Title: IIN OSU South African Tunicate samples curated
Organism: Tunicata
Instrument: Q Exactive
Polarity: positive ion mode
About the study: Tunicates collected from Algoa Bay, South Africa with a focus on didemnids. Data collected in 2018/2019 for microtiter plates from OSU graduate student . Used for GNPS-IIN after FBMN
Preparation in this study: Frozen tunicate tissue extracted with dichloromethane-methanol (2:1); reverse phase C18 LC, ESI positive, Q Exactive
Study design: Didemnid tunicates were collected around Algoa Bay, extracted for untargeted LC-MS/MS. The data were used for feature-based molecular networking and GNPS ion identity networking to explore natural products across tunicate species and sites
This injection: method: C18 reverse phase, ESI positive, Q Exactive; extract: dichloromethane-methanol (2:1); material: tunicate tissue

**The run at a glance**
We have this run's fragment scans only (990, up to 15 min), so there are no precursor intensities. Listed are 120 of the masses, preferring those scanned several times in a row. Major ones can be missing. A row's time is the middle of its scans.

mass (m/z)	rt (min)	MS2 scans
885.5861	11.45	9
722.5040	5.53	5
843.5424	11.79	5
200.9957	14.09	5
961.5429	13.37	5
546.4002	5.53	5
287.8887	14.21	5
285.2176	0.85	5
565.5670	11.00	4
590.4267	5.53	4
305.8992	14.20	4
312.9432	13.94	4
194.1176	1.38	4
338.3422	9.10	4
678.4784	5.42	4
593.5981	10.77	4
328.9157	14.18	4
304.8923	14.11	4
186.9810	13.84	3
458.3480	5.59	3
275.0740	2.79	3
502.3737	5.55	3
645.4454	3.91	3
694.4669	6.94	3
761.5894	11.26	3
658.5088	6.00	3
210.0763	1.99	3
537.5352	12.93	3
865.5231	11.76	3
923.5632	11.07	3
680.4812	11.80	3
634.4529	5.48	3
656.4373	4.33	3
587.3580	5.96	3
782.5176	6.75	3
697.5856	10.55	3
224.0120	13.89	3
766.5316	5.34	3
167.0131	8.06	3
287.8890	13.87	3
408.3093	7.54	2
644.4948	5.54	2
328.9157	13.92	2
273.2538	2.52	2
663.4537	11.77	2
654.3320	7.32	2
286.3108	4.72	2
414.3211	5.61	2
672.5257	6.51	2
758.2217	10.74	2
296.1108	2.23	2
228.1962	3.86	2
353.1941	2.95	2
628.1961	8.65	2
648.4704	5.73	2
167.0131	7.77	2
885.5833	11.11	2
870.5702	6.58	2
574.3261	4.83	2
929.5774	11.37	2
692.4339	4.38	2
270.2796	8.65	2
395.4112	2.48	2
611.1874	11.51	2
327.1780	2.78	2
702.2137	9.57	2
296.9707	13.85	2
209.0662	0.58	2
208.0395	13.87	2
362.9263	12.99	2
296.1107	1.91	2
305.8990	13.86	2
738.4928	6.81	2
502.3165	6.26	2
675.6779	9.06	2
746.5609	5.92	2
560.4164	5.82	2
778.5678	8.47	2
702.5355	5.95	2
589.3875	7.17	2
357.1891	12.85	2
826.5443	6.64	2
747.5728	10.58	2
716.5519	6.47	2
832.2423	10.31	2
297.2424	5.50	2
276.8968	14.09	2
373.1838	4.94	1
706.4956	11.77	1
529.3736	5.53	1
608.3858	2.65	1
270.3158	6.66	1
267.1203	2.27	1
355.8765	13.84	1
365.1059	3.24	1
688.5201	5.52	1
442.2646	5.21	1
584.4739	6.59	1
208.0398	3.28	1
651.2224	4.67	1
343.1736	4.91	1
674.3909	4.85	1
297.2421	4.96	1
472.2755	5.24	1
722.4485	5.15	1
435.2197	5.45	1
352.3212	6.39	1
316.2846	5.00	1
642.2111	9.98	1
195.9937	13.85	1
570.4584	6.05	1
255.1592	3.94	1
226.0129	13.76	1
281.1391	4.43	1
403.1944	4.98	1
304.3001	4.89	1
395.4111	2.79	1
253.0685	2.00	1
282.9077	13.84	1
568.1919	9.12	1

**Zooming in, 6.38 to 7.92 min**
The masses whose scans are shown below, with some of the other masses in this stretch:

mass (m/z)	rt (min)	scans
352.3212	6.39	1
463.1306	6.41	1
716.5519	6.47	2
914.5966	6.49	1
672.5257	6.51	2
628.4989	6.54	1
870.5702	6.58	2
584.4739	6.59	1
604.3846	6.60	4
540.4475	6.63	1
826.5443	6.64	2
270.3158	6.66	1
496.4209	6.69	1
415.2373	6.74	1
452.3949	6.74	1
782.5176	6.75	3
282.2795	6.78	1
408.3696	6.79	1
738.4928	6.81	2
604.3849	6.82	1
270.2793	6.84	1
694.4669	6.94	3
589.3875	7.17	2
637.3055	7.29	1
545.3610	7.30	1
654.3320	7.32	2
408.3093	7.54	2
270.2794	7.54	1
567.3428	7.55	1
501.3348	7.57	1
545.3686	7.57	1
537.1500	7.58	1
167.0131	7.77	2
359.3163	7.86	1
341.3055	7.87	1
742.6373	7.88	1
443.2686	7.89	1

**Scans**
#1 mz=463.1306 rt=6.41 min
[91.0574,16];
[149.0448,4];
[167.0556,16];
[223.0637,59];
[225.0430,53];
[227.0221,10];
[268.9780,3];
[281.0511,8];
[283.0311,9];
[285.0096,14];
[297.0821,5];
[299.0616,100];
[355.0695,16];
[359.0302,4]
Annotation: Reads as siloxane background ion.

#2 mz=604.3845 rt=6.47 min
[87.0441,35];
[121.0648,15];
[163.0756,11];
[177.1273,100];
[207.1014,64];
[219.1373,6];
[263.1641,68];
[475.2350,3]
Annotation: Likely Cc1cc(CCC(=O)OCCOCCOCCOC(=O)CCc2cc(C)c(O)c(C(C)(C)C)c2)cc(C(C)(C)C)c1O (C34H50O8, [M+NH4]+). Class: Benzene and substituted derivatives.
Chance of each structure for C34H50O8 [M+NH4]+: Cc1cc(CCC(=O)OCCOCCOCCOC(=O)CCc2cc(C)c(O)c(C(C)(C)C)c2)cc(C(C)(C)C)c1O, p=85%; not listed, p=15%
Peak formulas, by exact mass: 87.0441 C4H7O2+; 121.0648 C8H9O+; 163.0756 C10H11O2+; 177.1273 C12H17O+; 207.1014 C12H15O3+; 219.1373 C14H19O2+; 263.1641 C16H23O3+

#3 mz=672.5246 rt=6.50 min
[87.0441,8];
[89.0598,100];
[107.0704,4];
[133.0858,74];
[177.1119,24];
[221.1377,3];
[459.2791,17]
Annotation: C34H74NO11+; most likely C34H70O11 as [M+NH4]+. No structure assigned. Class: Organooxygen compounds.
Chance of each structure for C34H70O11 [M+NH4]+: CCCCCCCCCCCCCCOCCOCCOCCOCCOCCOCCOCCOCCOCCOCCO, p=28%; CCCCCCCCCCCCC(C)OCCOCCOCCOCCOCCOCCOCCOCCOCCOCCO (in silico), p=5%; not listed, p=67%
Peak formulas, by exact mass: 87.0441 C4H7O2+; 89.0598 C4H9O2+; 133.0858 C6H13O3+; 177.1119 C8H17O4+; 459.2791 C20H43O11+

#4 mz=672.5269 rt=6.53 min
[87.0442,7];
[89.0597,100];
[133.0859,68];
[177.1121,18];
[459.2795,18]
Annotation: C34H74NO11+; most likely C34H70O11 as [M+NH4]+. No structure assigned. Class: Organooxygen compounds.
Chance of each structure for C34H70O11 [M+NH4]+: CCCCCCCCCCCCCCOCCOCCOCCOCCOCCOCCOCCOCCOCCOCCO, p=28%; CCCCCCCCCCCCC(C)OCCOCCOCCOCCOCCOCCOCCOCCOCCOCCO (in silico), p=5%; not listed, p=67%
Peak formulas, by exact mass: 87.0442 C4H7O2+; 89.0597 C4H9O2+; 133.0859 C6H13O3+; 177.1121 C8H17O4+; 459.2795 C20H43O11+

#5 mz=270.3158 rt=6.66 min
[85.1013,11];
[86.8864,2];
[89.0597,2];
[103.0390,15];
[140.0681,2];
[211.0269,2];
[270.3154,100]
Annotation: Ion formula C18H40N+; adduct and structure open.

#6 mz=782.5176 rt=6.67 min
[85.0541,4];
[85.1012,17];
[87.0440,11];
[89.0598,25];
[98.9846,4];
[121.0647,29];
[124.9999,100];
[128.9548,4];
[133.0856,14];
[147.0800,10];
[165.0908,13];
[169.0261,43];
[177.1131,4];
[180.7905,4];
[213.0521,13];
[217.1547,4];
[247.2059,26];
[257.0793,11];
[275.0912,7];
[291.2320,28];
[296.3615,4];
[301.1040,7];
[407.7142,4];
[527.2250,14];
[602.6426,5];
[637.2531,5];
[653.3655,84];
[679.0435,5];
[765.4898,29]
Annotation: C39H77NO12P+; most likely C39H73O12P as [M+NH4]+. No structure assigned.
Peak formulas, by exact mass: 85.1012 C6H13+; 87.0440 C4H7O2+; 89.0598 C4H9O2+; 98.9846 H4O4P+; 121.0647 C8H9O+; 124.9999 C2H6O4P+; 133.0856 C6H13O3+; 147.0800 C10H11O+; 165.0908 C10H13O2+; 169.0261 C4H10O5P+; 213.0521 C6H14O6P+; 247.2059 C17H27O+; 257.0793 C8H18O7P+; 275.0912 C15H15O5+; 291.2320 C19H31O2+; 301.1040 C10H22O8P+; 527.2250 C22H40O12P+; 653.3655 C31H58O12P+; 765.4898 C39H74O12P+ (NH3 lost)

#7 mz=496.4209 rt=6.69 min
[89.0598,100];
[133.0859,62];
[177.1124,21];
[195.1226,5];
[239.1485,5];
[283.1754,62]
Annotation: C26H58NO7+; most likely C26H54O7 as [M+NH4]+. No structure assigned. Class: Organooxygen compounds.
Peak formulas, by exact mass: 195.1226 C8H19O5+; 239.1485 C10H23O6+; 283.1754 C12H27O7+

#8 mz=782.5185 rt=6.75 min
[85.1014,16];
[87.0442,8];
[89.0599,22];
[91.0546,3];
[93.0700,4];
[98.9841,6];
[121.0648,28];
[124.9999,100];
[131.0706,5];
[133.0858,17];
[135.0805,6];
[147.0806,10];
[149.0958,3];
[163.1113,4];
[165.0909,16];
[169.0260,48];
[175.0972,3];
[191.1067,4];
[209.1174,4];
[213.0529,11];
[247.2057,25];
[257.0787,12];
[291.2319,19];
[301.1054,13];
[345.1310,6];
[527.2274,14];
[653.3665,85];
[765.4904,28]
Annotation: C39H77NO12P+; most likely C39H73O12P as [M+NH4]+. No structure assigned.
Peak formulas, by exact mass: 85.1014 C6H13+; 87.0442 C4H7O2+; 89.0599 C4H9O2+; 98.9841 H4O4P+; 121.0648 C8H9O+; 124.9999 C2H6O4P+; 131.0706 C6H11O3+; 133.0858 C6H13O3+; 135.0805 C9H11O+; 147.0806 C10H11O+; 163.1113 C11H15O+; 165.0909 C10H13O2+; 169.0260 C4H10O5P+; 191.1067 C12H15O2+; 209.1174 C12H17O3+; 213.0529 C6H14O6P+; 247.2057 C17H27O+; 257.0787 C8H18O7P+; 291.2319 C19H31O2+; 301.1054 C10H22O8P+; 345.1310 C12H26O9P+; 527.2274 C22H40O12P+; 653.3665 C31H58O12P+; 765.4904 C39H74O12P+ (NH3 lost)

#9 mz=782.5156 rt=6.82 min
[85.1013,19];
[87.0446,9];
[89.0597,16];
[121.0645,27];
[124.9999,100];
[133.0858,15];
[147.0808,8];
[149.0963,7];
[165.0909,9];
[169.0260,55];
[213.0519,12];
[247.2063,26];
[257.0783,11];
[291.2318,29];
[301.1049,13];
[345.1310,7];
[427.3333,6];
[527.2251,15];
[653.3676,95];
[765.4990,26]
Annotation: C39H77NO12P+; most likely C39H73O12P as [M+NH4]+. No structure assigned.
Peak formulas, by exact mass: 85.1013 C6H13+; 87.0446 C4H7O2+; 89.0597 C4H9O2+; 121.0645 C8H9O+; 124.9999 C2H6O4P+; 133.0858 C6H13O3+; 147.0808 C10H11O+; 149.0963 C10H13O+; 165.0909 C10H13O2+; 169.0260 C4H10O5P+; 213.0519 C6H14O6P+; 247.2063 C17H27O+; 257.0783 C8H18O7P+; 291.2318 C19H31O2+; 301.1049 C10H22O8P+; 345.1310 C12H26O9P+; 427.3333 C25H48O3P+; 527.2251 C22H40O12P+; 653.3676 C31H58O12P+

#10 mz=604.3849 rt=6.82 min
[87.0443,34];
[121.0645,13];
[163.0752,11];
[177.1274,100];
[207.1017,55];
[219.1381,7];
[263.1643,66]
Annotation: Likely Cc1cc(CCC(=O)OCCOCCOCCOC(=O)CCc2cc(C)c(O)c(C(C)(C)C)c2)cc(C(C)(C)C)c1O (C34H50O8, [M+NH4]+). Class: Benzene and substituted derivatives.
Chance of each structure for C34H50O8 [M+NH4]+: Cc1cc(CCC(=O)OCCOCCOCCOC(=O)CCc2cc(C)c(O)c(C(C)(C)C)c2)cc(C(C)(C)C)c1O, p=85%; not listed, p=15%
Peak formulas, by exact mass: 87.0443 C4H7O2+; 121.0645 C8H9O+; 163.0752 C10H11O2+; 177.1274 C12H17O+; 207.1017 C12H15O3+; 219.1381 C14H19O2+; 263.1643 C16H23O3+

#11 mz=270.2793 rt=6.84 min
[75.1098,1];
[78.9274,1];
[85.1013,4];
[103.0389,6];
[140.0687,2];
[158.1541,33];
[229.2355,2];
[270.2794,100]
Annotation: Ion formula C17H36NO+; adduct and structure open.
Peak formulas, by exact mass: 85.1013 C6H13+; 158.1541 C9H20NO+; 270.2794 precursor

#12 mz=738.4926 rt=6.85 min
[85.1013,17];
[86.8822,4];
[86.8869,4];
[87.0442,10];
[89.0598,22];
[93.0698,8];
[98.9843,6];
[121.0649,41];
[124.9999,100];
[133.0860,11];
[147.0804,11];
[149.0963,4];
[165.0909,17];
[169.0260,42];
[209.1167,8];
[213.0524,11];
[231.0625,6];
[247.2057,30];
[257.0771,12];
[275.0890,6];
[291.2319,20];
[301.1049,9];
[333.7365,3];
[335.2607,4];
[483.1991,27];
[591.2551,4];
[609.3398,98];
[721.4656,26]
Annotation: C37H73NO11P+; most likely C37H69O11P as [M+NH4]+. No structure assigned.
Peak formulas, by exact mass: 85.1013 C6H13+; 87.0442 C4H7O2+; 93.0698 C7H9+; 98.9843 H4O4P+; 121.0649 C8H9O+; 124.9999 C2H6O4P+; 147.0804 C10H11O+; 165.0909 C10H13O2+; 169.0260 C4H10O5P+; 209.1167 C12H17O3+; 213.0524 C6H14O6P+; 231.0625 C6H16O7P+; 247.2057 C17H27O+; 275.0890 C8H20O8P+; 291.2319 C19H31O2+; 301.1049 C10H22O8P+; 483.1991 C20H36O11P+; 609.3398 C29H54O11P+; 721.4656 C37H70O11P+ (NH3 lost)

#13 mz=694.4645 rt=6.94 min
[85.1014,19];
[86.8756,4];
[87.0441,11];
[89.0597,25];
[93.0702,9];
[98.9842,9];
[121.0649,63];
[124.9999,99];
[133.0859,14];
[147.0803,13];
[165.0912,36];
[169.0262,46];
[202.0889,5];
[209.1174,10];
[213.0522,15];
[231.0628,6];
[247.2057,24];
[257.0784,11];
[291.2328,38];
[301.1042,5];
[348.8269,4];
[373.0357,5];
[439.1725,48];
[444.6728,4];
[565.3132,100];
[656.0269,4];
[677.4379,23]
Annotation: C35H69NO10P+; most likely C35H65O10P as [M+NH4]+. No structure assigned.
Peak formulas, by exact mass: 85.1014 C6H13+; 87.0441 C4H7O2+; 93.0702 C7H9+; 98.9842 H4O4P+; 121.0649 C8H9O+; 124.9999 C2H6O4P+; 147.0803 C10H11O+; 165.0912 C10H13O2+; 169.0262 C4H10O5P+; 209.1174 C12H17O3+; 213.0522 C6H14O6P+; 231.0628 C6H16O7P+; 247.2057 C17H27O+; 257.0784 C8H18O7P+; 291.2328 C19H31O2+; 301.1042 C10H22O8P+; 439.1725 C18H32O10P+; 565.3132 C27H50O10P+; 677.4379 C35H66O10P+ (NH3 lost)

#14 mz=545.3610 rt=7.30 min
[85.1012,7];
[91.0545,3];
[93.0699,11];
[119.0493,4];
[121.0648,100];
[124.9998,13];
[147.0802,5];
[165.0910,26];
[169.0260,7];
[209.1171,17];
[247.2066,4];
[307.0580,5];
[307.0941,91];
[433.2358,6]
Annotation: C29H54O7P+; most likely C29H53O7P as [M+H]+. No structure assigned.
Peak formulas, by exact mass: 85.1012 C6H13+; 93.0699 C7H9+; 121.0648 C8H9O+; 124.9998 C2H6O4P+; 147.0802 C10H11O+; 165.0910 C10H13O2+; 169.0260 C4H10O5P+; 209.1171 C12H17O3+; 307.0941 C12H20O7P+; 433.2358 C21H38O7P+

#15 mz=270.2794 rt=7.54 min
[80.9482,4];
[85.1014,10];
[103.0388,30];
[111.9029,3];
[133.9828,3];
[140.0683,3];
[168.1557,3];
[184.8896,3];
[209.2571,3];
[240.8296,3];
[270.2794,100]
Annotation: Fragments with one fitting formula: 85.1014 C6H13+. No confident formula. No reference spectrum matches.

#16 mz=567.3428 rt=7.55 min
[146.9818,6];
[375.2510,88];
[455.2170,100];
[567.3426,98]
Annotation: C29H53NaO7P+; most likely C29H53O7P as [M+Na]+. No structure assigned. Another ion of the same compound would help confirm this.
Peak formulas, by exact mass: 146.9818 C2H5NaO4P+; 375.2510 C21H36NaO4+; 455.2170 C21H37NaO7P+; 567.3426 precursor

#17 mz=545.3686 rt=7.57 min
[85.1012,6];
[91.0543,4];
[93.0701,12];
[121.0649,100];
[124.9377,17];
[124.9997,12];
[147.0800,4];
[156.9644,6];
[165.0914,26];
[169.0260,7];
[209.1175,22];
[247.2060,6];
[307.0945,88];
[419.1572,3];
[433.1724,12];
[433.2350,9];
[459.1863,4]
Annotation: Fragments with one fitting formula: 165.0914 C10H13O2+, 121.0649 C8H9O+, 93.0701 C7H9+, 85.1012 C6H13+. No confident formula. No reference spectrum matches.

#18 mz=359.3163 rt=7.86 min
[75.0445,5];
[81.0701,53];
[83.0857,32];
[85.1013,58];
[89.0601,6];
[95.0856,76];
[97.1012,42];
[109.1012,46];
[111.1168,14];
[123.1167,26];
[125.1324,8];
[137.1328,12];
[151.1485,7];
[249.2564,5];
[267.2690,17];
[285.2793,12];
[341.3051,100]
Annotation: C21H42O4, [M+H]+: MG 18:0 or an isomer (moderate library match). Class: monoacylglycerol.
Peak formulas, by exact mass: 75.0445 C3H7O2+; 81.0701 C6H9+; 83.0857 C6H11+; 85.1013 C6H13+; 95.0856 C7H11+; 97.1012 C7H13+; 109.1012 C8H13+; 111.1168 C8H15+; 123.1167 C9H15+; 125.1324 C9H17+; 137.1328 C10H17+; 151.1485 C11H19+; 267.2690 C18H35O+ (C3H8O3 lost); 285.2793 C18H37O2+ (C3H6O2 lost); 341.3051 C21H41O3+ (H2O lost)

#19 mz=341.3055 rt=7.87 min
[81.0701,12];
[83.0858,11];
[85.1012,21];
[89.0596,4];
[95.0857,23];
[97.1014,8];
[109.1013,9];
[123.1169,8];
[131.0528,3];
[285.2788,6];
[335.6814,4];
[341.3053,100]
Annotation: Comes out with scan 18, and together they fit one molecule, C21H42O4, as [M+H]+ there and [M+H-H2O]+ here. The ion is then C21H41O3+.
Peak formulas, by exact mass: 81.0701 C6H9+; 83.0858 C6H11+; 85.1012 C6H13+; 95.0857 C7H11+; 97.1014 C7H13+; 109.1013 C8H13+; 123.1169 C9H15+; 285.2788 C18H37O2+ (C3H4O lost); 341.3053 precursor

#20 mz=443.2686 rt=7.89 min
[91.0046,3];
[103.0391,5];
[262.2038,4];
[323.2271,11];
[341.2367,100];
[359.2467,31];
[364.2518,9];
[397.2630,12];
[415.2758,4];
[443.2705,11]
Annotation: Neutral losses: CH2O2 to 397.2630. Ranked ion formulas (unconfirmed): C21H39N4O4S+, score 0.41. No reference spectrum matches.

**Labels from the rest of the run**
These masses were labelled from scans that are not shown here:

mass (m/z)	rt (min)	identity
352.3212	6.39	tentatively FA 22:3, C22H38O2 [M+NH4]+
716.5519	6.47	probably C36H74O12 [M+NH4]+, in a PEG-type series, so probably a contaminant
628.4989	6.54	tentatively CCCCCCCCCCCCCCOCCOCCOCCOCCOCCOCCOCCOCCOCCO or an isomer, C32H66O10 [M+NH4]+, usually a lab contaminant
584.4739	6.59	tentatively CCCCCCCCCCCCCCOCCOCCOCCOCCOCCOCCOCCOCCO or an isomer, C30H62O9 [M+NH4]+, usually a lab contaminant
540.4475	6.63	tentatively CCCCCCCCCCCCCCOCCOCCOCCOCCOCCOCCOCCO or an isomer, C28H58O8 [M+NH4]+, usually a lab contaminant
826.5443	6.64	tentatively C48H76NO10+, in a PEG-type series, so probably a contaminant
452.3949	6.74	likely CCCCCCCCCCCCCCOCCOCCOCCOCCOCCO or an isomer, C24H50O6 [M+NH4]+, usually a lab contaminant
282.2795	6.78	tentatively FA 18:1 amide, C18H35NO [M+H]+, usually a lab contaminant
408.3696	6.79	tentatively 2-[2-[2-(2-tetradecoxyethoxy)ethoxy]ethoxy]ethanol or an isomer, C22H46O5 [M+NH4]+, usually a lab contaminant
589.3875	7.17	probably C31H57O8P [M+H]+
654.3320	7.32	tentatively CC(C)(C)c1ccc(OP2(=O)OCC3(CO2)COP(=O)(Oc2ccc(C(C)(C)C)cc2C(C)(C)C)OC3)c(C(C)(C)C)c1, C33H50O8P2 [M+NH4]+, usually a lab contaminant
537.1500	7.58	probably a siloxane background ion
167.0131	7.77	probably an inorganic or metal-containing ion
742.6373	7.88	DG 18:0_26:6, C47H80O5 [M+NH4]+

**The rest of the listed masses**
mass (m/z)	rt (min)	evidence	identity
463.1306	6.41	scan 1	probably a siloxane background ion
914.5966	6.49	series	likely a PEG-type polymer or detergent, in a series 44.026 Da apart in neutral mass
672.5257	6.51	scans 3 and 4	probably C34H70O11 [M+NH4]+, in a PEG-type series, so probably a contaminant
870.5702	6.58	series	likely a PEG-type polymer or detergent, in a series 44.026 Da apart in neutral mass
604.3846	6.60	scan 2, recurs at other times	likely Cc1cc(CCC(=O)OCCOCCOCCOC(=O)CCc2cc(C)c(O)c(C(C)(C)C)c2)cc(C(C)(C)C)c1O, C34H50O8 [M+NH4]+, usually a lab contaminant (perhaps background, or a peak's tail)
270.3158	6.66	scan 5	probably C18H40N+
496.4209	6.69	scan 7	probably C26H54O7 [M+NH4]+, in a PEG-type series, so probably a contaminant
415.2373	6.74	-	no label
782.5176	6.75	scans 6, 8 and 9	probably C39H73O12P [M+NH4]+, in a PEG-type series, so probably a contaminant
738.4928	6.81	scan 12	probably C37H69O11P [M+NH4]+, in a PEG-type series, so probably a contaminant
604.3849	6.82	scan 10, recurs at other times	likely Cc1cc(CCC(=O)OCCOCCOCCOC(=O)CCc2cc(C)c(O)c(C(C)(C)C)c2)cc(C(C)(C)C)c1O, C34H50O8 [M+NH4]+, usually a lab contaminant (perhaps background, or a peak's tail)
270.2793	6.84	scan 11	C17H36NO+
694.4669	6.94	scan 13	probably C35H65O10P [M+NH4]+, in a PEG-type series, so probably a contaminant
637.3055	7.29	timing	probably [M+H]+ of the molecule that gives 654.3320 (C33H50O8P2), usually a lab contaminant
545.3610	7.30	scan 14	probably C29H53O7P [M+H]+
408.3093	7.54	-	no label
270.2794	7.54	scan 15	no label
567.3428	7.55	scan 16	probably C29H53O7P [M+Na]+
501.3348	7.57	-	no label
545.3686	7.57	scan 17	no label
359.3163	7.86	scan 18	tentatively MG 18:0 or an isomer, C21H42O4 [M+H]+
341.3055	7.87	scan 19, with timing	probably [M+H-H2O]+ of the molecule that gives 359.3163 (tentatively MG 18:0 or an isomer)
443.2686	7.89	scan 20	no label

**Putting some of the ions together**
- At 7.32 min, 2 masses probably come from one molecule, tentatively CC(C)(C)c1ccc(OP2(=O)OCC3(CO2)COP(=O)(Oc2ccc(C(C)(C)C)cc2C(C)(C)C)OC3)c(C(C)(C)C)c1 (C33H50O8P2), usually a lab contaminant: 654.3320 [M+NH4]+ and 637.3055 [M+H]+.
- At 7.86 min, 2 masses probably come from one molecule, tentatively MG 18:0 or an isomer (C21H42O4): 359.3163 [M+H]+ and 341.3055 [M+H-H2O]+.